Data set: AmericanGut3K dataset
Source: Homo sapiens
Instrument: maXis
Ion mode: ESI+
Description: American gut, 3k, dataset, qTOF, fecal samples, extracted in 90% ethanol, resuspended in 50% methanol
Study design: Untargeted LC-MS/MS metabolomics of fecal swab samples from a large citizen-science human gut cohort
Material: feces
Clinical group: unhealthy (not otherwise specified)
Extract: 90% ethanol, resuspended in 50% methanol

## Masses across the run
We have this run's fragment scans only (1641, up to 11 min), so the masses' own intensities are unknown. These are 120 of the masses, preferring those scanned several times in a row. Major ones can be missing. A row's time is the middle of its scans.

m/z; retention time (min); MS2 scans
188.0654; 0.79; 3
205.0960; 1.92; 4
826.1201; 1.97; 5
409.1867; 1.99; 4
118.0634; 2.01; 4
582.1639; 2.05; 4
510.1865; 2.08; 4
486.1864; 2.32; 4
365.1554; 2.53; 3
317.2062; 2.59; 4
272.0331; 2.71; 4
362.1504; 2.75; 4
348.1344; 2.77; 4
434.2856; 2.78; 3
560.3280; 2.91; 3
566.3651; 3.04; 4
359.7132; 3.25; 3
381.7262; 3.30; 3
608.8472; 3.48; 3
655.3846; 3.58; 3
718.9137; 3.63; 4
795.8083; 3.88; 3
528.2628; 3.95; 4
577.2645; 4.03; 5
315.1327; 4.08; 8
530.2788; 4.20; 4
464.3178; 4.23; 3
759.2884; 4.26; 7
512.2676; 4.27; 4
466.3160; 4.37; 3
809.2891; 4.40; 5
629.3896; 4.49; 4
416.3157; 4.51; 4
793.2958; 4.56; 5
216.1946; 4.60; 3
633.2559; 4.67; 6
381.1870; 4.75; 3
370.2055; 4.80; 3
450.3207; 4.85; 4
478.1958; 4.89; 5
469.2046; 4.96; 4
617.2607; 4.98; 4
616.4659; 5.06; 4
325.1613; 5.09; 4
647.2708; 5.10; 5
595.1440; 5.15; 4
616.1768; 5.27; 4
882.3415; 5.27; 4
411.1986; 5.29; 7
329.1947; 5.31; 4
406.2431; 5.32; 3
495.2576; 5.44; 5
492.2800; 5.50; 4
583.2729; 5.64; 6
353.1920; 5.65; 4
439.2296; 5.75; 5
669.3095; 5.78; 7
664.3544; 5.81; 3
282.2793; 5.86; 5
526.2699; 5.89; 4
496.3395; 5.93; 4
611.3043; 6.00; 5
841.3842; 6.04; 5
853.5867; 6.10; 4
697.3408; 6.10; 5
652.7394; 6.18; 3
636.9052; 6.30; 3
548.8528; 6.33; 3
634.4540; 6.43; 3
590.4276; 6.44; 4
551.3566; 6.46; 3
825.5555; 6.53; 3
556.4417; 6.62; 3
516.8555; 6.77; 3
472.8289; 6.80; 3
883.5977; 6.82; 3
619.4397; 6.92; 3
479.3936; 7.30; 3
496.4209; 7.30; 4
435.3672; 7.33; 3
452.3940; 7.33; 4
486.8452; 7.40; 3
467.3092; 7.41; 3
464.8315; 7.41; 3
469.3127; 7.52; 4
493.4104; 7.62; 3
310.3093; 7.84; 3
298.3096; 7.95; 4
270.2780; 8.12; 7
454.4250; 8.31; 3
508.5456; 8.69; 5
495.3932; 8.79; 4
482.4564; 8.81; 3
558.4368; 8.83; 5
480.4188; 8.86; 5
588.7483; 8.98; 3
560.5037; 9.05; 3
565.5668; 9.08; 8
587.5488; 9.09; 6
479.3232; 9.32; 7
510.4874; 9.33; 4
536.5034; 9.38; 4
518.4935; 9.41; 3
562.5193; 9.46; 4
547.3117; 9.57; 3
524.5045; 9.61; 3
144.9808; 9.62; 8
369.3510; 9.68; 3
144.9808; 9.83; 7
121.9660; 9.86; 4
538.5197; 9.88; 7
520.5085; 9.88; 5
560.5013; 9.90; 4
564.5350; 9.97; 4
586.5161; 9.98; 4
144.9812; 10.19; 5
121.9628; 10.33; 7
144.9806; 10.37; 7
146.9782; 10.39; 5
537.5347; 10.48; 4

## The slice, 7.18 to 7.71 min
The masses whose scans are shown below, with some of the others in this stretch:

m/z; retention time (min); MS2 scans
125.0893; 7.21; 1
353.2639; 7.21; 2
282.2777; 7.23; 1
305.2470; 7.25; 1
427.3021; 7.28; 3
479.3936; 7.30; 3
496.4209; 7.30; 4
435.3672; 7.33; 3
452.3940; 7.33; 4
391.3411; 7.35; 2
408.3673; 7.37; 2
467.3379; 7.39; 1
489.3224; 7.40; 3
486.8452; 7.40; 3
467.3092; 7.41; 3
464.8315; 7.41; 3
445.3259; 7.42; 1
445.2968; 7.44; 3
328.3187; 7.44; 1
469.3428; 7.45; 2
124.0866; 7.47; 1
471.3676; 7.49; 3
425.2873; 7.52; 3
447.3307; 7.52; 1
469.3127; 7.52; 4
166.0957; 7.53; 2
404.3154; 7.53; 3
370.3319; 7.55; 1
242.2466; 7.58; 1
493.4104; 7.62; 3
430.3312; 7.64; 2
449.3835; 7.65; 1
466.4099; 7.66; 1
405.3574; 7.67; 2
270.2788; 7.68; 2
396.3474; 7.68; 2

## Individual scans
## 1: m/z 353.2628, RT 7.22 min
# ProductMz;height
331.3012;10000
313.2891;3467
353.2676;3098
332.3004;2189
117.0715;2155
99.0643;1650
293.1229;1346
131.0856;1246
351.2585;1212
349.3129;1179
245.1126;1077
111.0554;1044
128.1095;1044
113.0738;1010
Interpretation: Tentative composition C19H38NaO4+. This ion alone may not settle the call. Some main peaks are unassigned, so the spectrum may be mixed.

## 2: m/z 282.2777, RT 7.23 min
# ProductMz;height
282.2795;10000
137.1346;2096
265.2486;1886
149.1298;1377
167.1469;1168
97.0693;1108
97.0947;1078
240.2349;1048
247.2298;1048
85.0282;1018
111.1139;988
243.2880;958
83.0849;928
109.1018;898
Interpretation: Tentative composition C18H36NO+.

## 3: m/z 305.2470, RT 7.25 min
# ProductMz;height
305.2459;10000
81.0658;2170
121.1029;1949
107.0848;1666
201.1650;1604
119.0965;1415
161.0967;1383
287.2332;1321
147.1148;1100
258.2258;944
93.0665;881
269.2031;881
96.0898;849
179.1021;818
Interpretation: The ion is C20H33O2+.

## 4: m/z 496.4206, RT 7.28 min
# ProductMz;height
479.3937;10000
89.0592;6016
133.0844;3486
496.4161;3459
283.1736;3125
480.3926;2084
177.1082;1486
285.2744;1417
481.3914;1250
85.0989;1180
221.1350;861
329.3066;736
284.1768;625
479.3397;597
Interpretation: [M+NH4]+ of C26H54O7; a weak lead is 3,6,9,12,15,18-Hexaoxadotriacontan-1-ol, CCCCCCCCCCCCCCOCCOCCOCCOCCOCCOCCO or something close to it. Confidence 0.65. Likely class: Organooxygen compounds.

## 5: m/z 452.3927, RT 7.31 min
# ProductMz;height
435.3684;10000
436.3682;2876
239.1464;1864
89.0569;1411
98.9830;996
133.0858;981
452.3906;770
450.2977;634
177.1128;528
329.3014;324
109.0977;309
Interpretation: Likely formula C24H50O6 ([M+NH4]+, ion C24H54NO6+). This scan alone may not settle the call. Confidence 0.93.
Possible structures for C24H50O6 [M+NH4]+ (probability): CCCCCCCCCCCCCCOCCOCCOCCOCCOCCO, p=0.47 | other, p=0.53

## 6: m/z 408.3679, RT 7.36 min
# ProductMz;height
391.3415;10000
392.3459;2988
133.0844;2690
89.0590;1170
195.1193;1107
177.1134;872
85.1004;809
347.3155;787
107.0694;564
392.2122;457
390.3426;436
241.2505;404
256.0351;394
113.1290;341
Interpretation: [M+NH4]+ of C22H46O5; a weak lead is 2-[2-[2-(2-tetradecoxyethoxy)ethoxy]ethoxy]ethanol, CCCCCCCCCCCCCCOCCOCCOCCOCCO or something close to it. Confidence 0.60.

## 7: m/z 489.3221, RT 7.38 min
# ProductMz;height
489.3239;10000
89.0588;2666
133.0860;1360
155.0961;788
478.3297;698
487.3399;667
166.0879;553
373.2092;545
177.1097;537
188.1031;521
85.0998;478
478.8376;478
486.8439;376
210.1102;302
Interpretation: Fragments with one fitting formula: 89.0588 C4H9O2+, 85.0998 C6H13+.

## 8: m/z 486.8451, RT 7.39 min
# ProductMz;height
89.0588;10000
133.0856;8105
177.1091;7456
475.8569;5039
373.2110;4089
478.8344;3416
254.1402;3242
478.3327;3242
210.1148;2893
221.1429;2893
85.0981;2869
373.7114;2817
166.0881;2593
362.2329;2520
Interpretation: Fragments with one fitting formula: 89.0588 C4H9O2+.

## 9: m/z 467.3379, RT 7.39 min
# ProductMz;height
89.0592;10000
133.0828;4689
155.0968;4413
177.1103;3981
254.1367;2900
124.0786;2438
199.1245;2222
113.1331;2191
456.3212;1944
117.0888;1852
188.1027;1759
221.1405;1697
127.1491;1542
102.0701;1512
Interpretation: Tentative composition C27H47O6+. This scan alone may not settle the call.

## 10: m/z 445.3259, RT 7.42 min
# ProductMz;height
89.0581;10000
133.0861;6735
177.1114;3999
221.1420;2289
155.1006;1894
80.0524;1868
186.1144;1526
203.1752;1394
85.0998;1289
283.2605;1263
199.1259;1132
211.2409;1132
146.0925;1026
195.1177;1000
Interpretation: Fragments with one fitting formula: 89.0581 C4H9O2+, 85.0998 C6H13+.

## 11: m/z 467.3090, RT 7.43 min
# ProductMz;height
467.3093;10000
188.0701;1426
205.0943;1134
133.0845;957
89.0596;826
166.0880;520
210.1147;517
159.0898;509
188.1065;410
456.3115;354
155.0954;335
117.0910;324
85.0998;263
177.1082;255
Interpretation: Tentative composition C23H48O7P+. This scan alone may not settle the call.

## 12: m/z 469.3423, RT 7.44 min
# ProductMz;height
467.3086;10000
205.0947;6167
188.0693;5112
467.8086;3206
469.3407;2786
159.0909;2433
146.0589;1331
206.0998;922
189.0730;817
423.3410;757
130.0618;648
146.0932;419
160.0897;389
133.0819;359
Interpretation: Tentatively the lipid FA 18:1 amide of tryptophan (C29H44N2O3, [M+H]+). Confidence 0.57.

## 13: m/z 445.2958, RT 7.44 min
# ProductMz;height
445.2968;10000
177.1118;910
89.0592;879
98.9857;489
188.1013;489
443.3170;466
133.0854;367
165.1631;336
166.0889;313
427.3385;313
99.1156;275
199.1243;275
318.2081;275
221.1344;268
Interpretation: Fragments with one fitting formula: 165.1631 C12H21+, 99.1156 C7H15+, 89.0592 C4H9O2+.

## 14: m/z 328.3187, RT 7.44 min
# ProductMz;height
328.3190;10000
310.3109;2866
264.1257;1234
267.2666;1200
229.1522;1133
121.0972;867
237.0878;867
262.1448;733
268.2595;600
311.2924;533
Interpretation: The ion is C20H42NO2+. Confidence 1.00.

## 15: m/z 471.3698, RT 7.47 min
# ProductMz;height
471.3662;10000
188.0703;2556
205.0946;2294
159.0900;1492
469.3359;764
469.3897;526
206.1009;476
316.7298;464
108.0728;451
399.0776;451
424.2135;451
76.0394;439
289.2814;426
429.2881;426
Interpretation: Tentative composition C27H51O6+. This scan alone may not settle the call.

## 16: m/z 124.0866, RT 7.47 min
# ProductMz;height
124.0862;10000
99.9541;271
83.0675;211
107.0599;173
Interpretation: Likely formula C6H9N3 ([M+H]+, ion C6H10N3+).

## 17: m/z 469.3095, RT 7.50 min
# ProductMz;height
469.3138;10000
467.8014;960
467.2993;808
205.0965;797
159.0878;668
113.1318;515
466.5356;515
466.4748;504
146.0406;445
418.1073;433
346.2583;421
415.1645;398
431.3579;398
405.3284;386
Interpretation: Tentative composition C26H45O7+. This scan alone may not settle the call.

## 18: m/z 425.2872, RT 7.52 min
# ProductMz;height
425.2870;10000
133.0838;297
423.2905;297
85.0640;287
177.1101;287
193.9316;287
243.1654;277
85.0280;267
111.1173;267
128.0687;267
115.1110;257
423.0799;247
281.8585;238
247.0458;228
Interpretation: Tentative composition C24H41O6+. This scan alone may not settle the call.

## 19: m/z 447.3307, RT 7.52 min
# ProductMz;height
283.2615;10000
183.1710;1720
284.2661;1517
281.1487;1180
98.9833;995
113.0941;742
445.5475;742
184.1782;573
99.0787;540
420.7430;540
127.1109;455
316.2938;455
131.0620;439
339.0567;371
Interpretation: Tentative composition C24H47O7+. This scan alone may not settle the call. Confidence 0.80.
Possible structures for C24H46O7 [M+H]+ (probability): 2-[2-[2-(2-hexadecanoyloxyethoxy)ethoxy]ethoxy]acetic acid, CCCCCCCCCCCCCCCC(=O)OCCOCCOCCOCC(=O)O, p=0.15 | CCCCCCC(O)CCCCCCCCCCC(=O)OC(CO)C1OCC(O)C1O, p=0.03 | CCCCCCCCCCCCCCCC(=O)OCCOCC(O)C1OCC(O)C1O, p=0.03 | other, p=0.79

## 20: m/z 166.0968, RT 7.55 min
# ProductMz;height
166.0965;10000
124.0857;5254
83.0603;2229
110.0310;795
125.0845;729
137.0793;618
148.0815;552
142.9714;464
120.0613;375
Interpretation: Likely formula C8H11N3O ([M+H]+, ion C8H12N3O+). This scan alone may not settle the call. Confidence 0.92.

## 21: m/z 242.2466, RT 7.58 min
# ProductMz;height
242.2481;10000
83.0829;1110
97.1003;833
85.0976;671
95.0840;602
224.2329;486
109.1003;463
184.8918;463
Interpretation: The ion is C15H32NO+. This scan alone may not settle the call.

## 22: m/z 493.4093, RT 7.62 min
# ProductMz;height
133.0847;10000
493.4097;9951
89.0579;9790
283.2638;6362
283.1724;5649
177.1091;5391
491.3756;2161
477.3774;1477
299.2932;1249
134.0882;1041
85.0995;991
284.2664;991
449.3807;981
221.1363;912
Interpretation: Likely formula C27H56O7 ([M+H]+, ion C27H57O7+). Confidence 0.91.
Possible structures for C27H56O7 [M+H]+ (probability): CCCCCCCCCCCCCCCOCCOCCOCCOCCOCCOCCO, p=0.45 | other, p=0.55

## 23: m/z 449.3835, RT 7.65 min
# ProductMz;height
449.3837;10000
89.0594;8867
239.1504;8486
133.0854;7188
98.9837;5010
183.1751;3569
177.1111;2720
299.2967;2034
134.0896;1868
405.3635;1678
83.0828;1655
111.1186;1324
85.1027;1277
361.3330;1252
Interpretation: Tentative composition C25H53O6+. This scan alone may not settle the call.

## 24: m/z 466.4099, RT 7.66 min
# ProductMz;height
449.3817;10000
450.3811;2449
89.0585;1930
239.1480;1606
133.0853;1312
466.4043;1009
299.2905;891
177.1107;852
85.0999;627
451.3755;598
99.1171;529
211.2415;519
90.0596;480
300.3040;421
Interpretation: [M+NH4]+ of C25H52O6; a weak lead is CCCCCCCCCCCCCCCOCCOCCOCCOCCOCCO or something close to it. Confidence 0.54. Likely class: Organooxygen compounds.

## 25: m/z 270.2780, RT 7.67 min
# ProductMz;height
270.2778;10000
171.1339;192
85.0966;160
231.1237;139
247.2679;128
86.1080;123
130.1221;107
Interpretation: Tentative composition C17H36NO+. This scan alone may not settle the call.

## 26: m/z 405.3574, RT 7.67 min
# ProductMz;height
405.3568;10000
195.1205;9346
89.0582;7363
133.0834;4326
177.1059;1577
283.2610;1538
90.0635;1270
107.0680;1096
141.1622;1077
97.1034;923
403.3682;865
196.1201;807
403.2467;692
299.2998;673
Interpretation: Likely formula C23H48O5 ([M+H]+, ion C23H49O5+). This scan alone may not settle the call. Confidence 0.75.
Possible structures for C23H48O5 [M+H]+ (probability): 2-[2-[2-(2-pentadecoxyethoxy)ethoxy]ethoxy]ethanol, CCCCCCCCCCCCCCCOCCOCCOCCOCCO, p=0.37 | CC(C)CCCC(C)CCCC(C)CCOCCOCCOCCOCCO, p=0.03 | other, p=0.60

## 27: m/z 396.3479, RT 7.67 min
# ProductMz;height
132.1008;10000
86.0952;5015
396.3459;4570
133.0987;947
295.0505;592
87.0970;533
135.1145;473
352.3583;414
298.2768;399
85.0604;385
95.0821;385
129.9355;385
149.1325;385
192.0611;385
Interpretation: Probably FA 18:1 amide of leucine, C24H45NO3, as [M+H]+. Confidence 0.74.

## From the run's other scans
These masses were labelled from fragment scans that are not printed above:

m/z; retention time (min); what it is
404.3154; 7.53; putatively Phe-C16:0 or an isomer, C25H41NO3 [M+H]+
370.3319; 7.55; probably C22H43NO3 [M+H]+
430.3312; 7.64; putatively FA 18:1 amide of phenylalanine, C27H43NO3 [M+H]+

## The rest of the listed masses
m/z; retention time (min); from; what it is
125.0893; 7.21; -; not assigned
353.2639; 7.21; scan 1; tentatively C19H38NaO4+ (the spectrum may be mixed)
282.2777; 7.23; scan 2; tentatively C18H36NO+
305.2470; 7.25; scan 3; probably C20H33O2+
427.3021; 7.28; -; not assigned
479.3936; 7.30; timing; probably [M+H]+ of the molecule that gives 496.4209 (tentatively 3,6,9,12,15,18-Hexaoxadotriacontan-1-ol or an isomer), usually a lab contaminant
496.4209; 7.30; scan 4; tentatively 3,6,9,12,15,18-Hexaoxadotriacontan-1-ol or an isomer, C26H54O7 [M+NH4]+, usually a lab contaminant
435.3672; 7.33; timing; probably [M+H]+ of the molecule that gives 452.3940 (C24H50O6)
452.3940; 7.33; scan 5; probably C24H50O6 [M+NH4]+
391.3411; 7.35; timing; probably [M+H]+ of the molecule that gives 408.3673 (C22H46O5), usually a lab contaminant
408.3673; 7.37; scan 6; tentatively 2-[2-[2-(2-tetradecoxyethoxy)ethoxy]ethoxy]ethanol or an isomer, C22H46O5 [M+NH4]+, usually a lab contaminant
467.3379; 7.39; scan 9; tentatively C27H47O6+
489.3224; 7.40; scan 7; not assigned
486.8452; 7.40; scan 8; not assigned
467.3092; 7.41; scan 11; tentatively C23H48O7P+
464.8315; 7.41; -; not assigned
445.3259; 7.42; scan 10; not assigned
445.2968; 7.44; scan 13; not assigned
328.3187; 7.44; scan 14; C20H42NO2+
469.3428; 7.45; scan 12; tentatively FA 18:1 amide of tryptophan, C29H44N2O3 [M+H]+
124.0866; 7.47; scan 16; probably C6H9N3 [M+H]+
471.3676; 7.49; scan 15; tentatively C27H51O6+
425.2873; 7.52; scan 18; tentatively C24H41O6+
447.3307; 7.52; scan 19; tentatively C24H47O7+
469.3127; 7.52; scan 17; tentatively C26H45O7+
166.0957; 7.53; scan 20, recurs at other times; probably C8H11N3O [M+H]+ (perhaps background, or a peak's tail)
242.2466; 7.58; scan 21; probably C15H32NO+
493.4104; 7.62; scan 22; probably C27H56O7 [M+H]+
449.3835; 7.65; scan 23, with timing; probably [M+H]+ of the molecule that gives 466.4099 (tentatively CCCCCCCCCCCCCCCOCCOCCOCCOCCOCCO or an isomer), usually a lab contaminant
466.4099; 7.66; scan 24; tentatively CCCCCCCCCCCCCCCOCCOCCOCCOCCOCCO or an isomer, C25H52O6 [M+NH4]+, usually a lab contaminant
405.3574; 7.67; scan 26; probably C23H48O5 [M+H]+
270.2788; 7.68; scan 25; tentatively C17H36NO+
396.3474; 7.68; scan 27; likely FA 18:1 amide of leucine, C24H45NO3 [M+H]+

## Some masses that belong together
- At 7.30 min, 2 masses probably come from one molecule, tentatively 3,6,9,12,15,18-Hexaoxadotriacontan-1-ol or an isomer (C26H54O7), usually a lab contaminant: 496.4209 [M+NH4]+ and 479.3936 [M+H]+.
- At 7.33 min, 2 masses probably come from one molecule, C24H50O6: 452.3940 [M+NH4]+ and 435.3672 [M+H]+.
- At 7.37 min, 2 masses probably come from one molecule, tentatively 2-[2-[2-(2-tetradecoxyethoxy)ethoxy]ethoxy]ethanol or an isomer (C22H46O5), usually a lab contaminant: 408.3673 [M+NH4]+ and 391.3411 [M+H]+.
- At 7.66 min, 2 masses probably come from one molecule, tentatively CCCCCCCCCCCCCCCOCCOCCOCCOCCOCCO or an isomer (C25H52O6), usually a lab contaminant: 466.4099 [M+NH4]+ and 449.3835 [M+H]+.